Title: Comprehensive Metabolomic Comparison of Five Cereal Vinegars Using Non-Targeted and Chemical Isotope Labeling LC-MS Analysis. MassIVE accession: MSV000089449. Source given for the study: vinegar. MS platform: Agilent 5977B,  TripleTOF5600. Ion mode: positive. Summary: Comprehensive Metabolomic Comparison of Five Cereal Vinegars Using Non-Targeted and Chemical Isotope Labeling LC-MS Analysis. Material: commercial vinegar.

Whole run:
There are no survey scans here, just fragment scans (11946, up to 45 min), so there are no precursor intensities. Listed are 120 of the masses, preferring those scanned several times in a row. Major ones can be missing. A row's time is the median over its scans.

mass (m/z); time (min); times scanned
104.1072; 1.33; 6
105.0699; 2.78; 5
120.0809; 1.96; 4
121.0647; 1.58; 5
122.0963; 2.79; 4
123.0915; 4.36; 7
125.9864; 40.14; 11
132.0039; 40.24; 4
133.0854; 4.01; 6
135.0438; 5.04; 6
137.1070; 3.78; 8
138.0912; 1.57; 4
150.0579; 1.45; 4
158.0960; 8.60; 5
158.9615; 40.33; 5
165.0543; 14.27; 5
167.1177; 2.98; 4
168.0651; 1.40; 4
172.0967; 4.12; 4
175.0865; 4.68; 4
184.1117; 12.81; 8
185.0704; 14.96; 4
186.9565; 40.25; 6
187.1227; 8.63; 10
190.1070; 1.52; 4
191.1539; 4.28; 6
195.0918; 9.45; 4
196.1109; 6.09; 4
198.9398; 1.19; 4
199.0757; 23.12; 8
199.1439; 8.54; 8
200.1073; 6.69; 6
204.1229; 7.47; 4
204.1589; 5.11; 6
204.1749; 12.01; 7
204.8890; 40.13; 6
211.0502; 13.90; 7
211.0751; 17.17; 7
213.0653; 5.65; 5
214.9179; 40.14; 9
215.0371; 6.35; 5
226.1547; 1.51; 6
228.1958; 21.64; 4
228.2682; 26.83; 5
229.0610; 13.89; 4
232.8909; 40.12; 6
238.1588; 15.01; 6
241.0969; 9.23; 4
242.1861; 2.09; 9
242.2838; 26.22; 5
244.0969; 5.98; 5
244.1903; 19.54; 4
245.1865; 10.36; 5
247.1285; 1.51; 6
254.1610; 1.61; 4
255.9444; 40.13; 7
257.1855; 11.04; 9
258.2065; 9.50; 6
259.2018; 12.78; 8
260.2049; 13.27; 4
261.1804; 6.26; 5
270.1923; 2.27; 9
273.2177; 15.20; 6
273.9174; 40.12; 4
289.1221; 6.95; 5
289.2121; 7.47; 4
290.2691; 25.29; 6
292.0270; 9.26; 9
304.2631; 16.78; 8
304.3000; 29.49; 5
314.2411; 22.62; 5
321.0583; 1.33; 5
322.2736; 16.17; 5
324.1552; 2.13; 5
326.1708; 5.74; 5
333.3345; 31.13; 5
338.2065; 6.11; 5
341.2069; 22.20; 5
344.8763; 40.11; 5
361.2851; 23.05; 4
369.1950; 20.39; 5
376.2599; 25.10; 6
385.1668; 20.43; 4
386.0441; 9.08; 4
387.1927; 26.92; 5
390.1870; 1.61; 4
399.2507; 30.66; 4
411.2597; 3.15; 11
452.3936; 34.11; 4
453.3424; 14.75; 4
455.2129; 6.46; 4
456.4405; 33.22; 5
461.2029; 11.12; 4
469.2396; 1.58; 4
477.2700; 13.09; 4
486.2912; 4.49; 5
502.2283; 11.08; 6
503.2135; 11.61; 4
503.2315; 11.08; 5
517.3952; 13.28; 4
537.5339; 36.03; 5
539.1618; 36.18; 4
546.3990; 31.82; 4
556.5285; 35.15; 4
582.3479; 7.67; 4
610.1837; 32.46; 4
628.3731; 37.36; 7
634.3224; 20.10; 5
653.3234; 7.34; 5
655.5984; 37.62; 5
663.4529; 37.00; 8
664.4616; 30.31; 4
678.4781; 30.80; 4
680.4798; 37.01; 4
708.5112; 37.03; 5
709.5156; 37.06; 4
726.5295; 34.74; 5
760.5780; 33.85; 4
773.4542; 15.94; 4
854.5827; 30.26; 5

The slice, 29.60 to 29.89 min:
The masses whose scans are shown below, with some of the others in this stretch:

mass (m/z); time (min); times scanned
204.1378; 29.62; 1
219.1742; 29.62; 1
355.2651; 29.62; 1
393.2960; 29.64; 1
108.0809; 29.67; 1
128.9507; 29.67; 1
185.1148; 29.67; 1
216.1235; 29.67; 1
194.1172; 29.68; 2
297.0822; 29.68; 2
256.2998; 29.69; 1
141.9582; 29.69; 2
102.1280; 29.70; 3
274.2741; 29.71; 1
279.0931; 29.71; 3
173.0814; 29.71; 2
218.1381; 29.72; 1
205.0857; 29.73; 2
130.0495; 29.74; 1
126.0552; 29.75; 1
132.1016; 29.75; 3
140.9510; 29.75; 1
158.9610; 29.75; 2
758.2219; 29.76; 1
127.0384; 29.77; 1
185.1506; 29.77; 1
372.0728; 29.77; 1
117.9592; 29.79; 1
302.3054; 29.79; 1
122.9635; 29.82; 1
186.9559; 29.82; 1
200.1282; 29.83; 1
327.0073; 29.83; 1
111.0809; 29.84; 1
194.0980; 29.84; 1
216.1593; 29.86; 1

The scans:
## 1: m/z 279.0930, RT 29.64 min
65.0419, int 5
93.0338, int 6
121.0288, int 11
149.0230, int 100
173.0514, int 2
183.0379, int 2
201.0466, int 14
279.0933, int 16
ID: The ion is C18H16OP+. Much of the strong signal is not assigned to this ion.

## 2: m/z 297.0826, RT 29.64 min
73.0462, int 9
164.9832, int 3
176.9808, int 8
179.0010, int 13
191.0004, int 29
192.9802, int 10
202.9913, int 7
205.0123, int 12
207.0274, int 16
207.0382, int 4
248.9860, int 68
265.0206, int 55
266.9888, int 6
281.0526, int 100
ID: Likely siloxane background ion.

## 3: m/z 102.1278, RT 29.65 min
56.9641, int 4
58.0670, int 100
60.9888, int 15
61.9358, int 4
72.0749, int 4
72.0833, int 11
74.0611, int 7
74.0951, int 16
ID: The ion is C6H16N+. This scan alone may not settle the call. Much of the strong signal is not assigned to this ion.

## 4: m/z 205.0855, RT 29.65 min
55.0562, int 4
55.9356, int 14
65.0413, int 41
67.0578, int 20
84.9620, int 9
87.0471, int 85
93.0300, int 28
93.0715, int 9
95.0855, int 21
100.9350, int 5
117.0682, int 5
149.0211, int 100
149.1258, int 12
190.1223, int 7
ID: Ion formula probably C12H13O3+. Much of the strong signal is not assigned to this ion.

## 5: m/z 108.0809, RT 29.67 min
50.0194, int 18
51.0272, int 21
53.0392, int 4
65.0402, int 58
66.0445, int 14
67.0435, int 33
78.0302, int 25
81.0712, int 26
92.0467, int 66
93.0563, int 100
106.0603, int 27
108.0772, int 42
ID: Ion formula probably C7H10N+. The call may need more than this one scan. Much of the strong signal is not assigned to this ion.

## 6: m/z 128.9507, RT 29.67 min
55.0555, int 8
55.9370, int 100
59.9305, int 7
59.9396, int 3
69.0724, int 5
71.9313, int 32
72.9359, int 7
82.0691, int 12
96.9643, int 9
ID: Likely inorganic or metal-containing ion.

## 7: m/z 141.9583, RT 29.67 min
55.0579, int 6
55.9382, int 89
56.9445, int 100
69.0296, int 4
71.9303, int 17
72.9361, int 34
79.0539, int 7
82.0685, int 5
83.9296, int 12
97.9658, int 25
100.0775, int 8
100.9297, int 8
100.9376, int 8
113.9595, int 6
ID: Likely inorganic or metal-containing ion.

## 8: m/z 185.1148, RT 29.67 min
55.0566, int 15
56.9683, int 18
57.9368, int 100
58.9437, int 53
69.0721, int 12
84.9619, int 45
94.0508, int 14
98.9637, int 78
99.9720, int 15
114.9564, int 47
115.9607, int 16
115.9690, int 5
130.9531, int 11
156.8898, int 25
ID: Likely inorganic or metal-containing ion.

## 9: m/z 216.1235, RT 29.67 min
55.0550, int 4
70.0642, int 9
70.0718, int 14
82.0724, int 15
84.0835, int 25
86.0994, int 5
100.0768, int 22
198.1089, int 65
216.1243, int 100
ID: The ion is C10H18NO4+. This scan alone may not settle the call.

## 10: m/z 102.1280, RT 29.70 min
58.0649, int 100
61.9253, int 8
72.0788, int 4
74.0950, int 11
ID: Tentatively Triethylamine, CCN(CC)CC or a related isomer (C6H15N, [M+H]+). Likely class: Organonitrogen compounds.
Chance of each structure for C6H15N [M+H]+: Triethylamine, CCN(CC)CC, p=0.48; none of these, p=0.52
Annotated peaks: 58.0649: C3H8N+ (loss of C3H8)

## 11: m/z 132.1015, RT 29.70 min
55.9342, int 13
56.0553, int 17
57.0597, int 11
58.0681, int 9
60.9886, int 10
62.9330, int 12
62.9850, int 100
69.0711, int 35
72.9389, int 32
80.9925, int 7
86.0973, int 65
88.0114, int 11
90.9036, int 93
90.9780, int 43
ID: Ion C6H14NO2+, likely [M+H]+ of C6H13NO2; structure open. Much of the strong signal is not assigned to this ion.

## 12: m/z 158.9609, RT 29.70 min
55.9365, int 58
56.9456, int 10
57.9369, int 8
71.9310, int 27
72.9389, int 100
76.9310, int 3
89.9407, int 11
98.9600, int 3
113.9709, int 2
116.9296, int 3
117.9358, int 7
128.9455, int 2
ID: Likely inorganic or metal-containing ion.

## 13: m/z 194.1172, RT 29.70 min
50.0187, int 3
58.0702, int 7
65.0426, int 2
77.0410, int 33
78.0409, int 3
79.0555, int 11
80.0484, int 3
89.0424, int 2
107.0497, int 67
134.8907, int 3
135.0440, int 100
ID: The ion is C11H16NO2+.
Annotated peaks: 79.0555: C6H7+; 107.0497: C7H7O+ (loss of C4H9NO); 135.0440: C8H7O2+ (loss of C3H9N)

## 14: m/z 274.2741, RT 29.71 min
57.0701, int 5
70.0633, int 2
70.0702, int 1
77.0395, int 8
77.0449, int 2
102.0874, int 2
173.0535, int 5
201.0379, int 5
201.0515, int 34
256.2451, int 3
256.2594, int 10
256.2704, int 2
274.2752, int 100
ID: The ion is C16H36NO2+. This scan alone may not settle the call.

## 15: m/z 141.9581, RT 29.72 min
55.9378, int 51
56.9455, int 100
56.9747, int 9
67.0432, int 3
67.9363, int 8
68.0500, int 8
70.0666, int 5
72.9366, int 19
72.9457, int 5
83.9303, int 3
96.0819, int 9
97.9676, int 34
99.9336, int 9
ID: Likely inorganic or metal-containing ion. This scan alone may not settle the call.

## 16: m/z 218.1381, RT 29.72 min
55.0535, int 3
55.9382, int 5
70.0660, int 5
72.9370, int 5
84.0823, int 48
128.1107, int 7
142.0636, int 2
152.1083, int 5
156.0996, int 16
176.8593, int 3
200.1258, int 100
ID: Ion formula probably C10H20NO4+. The call may need more than this one scan.

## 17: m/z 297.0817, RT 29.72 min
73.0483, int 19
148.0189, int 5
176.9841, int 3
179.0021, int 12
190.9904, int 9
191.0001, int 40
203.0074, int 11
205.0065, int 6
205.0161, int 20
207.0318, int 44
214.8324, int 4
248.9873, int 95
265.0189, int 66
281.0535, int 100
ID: Likely siloxane background ion.

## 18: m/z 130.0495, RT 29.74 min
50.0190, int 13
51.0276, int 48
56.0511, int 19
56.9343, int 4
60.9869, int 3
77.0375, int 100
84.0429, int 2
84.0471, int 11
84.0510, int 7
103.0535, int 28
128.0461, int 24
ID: The ion is C5H8NO3+. Much of the strong signal is not assigned to this ion.

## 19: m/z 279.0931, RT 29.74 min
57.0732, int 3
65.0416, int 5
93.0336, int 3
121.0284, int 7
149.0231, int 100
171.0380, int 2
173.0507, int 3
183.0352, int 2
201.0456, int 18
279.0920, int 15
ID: The ion is C18H16OP+. Much of the strong signal is not assigned to this ion.

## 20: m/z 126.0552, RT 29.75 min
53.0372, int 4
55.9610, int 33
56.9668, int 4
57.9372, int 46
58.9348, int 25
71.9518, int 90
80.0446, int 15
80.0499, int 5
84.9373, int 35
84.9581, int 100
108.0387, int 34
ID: The ion is C6H8NO2+. Much of the strong signal is not assigned to this ion.

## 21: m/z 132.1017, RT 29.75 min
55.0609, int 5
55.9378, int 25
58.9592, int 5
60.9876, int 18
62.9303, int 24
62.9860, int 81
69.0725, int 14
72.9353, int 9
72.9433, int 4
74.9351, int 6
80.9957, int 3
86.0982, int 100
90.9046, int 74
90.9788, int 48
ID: The ion is C6H14NO2+. Much of the strong signal is not assigned to this ion.

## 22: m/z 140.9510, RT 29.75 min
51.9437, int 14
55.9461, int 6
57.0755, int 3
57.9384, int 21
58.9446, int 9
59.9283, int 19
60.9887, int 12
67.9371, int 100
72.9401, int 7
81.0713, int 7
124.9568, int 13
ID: Likely inorganic or metal-containing ion.

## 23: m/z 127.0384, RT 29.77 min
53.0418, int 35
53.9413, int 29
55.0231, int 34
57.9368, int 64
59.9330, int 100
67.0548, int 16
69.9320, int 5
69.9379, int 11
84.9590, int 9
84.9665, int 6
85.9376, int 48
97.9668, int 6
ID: Ion formula probably C6H7O3+. Another ion of the same compound would help confirm this. Much of the strong signal is not assigned to this ion.

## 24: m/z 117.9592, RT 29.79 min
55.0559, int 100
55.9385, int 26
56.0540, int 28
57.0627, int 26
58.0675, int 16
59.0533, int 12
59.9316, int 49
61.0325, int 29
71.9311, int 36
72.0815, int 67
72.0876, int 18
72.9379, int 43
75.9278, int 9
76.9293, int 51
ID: Precursor loses CH3NO to 72.9379.

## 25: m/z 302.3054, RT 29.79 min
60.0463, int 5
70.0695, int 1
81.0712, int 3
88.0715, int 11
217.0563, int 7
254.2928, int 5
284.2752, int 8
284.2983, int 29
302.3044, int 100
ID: Ion formula probably C18H40NO2+. This scan alone may not settle the call.

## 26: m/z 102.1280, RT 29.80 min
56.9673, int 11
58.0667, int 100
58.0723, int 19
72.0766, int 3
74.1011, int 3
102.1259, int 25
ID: The ion is C6H16N+. This scan alone may not settle the call. Much of the strong signal is not assigned to this ion.

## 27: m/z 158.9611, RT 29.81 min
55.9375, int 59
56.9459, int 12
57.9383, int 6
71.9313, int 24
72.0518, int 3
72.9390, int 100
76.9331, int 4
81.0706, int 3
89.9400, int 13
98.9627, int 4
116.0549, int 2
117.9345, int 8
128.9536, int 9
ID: Likely inorganic or metal-containing ion.

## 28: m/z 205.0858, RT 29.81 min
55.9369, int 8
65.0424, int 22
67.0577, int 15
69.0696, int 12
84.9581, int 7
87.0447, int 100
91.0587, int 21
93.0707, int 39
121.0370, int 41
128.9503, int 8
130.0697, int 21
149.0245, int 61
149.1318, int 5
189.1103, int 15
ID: The ion is C12H13O3+.
Annotated peaks: 69.0696: C5H9+; 87.0447: C4H7O2+; 93.0707: C7H9+; 149.0245: C8H5O3+ (loss of C4H8)

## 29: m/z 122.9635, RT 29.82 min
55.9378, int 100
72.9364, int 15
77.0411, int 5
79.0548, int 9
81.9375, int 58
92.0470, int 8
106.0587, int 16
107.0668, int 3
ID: Likely inorganic or metal-containing ion.

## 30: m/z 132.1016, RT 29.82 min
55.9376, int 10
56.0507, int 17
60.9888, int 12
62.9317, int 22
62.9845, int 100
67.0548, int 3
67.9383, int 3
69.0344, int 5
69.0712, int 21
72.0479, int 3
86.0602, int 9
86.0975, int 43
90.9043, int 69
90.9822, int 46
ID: Ion C6H14NO2+, likely [M+H]+ of C6H13NO2; structure open. Much of the strong signal is not assigned to this ion.

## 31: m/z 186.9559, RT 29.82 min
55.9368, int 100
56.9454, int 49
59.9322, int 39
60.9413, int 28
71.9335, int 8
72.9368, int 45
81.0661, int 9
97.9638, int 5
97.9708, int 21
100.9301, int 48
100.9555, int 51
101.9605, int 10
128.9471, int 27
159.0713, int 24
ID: Likely inorganic or metal-containing ion.

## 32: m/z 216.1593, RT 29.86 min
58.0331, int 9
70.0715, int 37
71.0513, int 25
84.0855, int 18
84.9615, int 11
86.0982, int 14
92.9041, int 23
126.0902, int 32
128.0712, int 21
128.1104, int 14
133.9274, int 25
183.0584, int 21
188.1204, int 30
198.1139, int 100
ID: Ion C11H22NO3+, likely [M+H]+ of C11H21NO3; structure open. Much of the strong signal is not assigned to this ion.

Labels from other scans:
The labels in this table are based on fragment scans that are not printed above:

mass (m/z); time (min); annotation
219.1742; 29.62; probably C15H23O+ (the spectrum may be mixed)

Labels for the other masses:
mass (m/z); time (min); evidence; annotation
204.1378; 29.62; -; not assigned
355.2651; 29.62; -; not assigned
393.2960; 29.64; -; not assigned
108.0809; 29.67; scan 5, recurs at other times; tentatively C7H10N+ (the spectrum may be mixed) (perhaps background, or a peak's tail)
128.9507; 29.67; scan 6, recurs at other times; probably an inorganic or metal-containing ion (perhaps background, or a peak's tail)
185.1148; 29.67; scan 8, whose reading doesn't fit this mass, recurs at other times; not assigned (perhaps background, or a peak's tail)
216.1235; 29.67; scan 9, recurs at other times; probably C10H18NO4+ (perhaps background, or a peak's tail)
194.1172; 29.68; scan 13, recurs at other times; C11H16NO2+ (perhaps background, or a peak's tail)
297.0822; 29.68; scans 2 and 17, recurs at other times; probably a siloxane background ion (perhaps background, or a peak's tail)
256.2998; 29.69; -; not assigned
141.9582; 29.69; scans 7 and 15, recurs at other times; probably an inorganic or metal-containing ion (perhaps background, or a peak's tail)
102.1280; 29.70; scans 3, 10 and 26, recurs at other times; tentatively Triethylamine or an isomer, C6H15N [M+H]+, usually a lab contaminant (perhaps background, or a peak's tail)
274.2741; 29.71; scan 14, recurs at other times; probably C16H36NO2+ (perhaps background, or a peak's tail)
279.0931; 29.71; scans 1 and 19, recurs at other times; probably C18H16OP+ (the spectrum may be mixed) (perhaps background, or a peak's tail)
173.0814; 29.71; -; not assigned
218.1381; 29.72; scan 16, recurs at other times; tentatively C10H20NO4+ (perhaps background, or a peak's tail)
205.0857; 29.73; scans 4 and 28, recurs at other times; tentatively C12H13O3+ (the spectrum may be mixed) (perhaps background, or a peak's tail)
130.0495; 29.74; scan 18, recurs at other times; probably C5H8NO3+ (the spectrum may be mixed) (perhaps background, or a peak's tail)
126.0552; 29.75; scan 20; probably C6H8NO2+ (the spectrum may be mixed)
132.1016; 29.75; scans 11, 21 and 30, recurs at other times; probably C6H13NO2 [M+H]+ (the spectrum may be mixed) (perhaps background, or a peak's tail)
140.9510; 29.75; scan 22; probably an inorganic or metal-containing ion
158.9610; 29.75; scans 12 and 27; probably an inorganic or metal-containing ion
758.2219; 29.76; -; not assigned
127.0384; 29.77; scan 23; tentatively C6H7O3+ (the spectrum may be mixed)
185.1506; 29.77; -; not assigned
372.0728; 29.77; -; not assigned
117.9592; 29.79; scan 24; not assigned
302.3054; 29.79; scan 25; tentatively C18H40NO2+
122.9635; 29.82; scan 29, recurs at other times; probably an inorganic or metal-containing ion (perhaps background, or a peak's tail)
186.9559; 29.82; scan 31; probably an inorganic or metal-containing ion
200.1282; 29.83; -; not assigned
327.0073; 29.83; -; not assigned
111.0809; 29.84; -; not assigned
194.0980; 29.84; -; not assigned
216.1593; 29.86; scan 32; probably C11H21NO3 [M+H]+ (the spectrum may be mixed)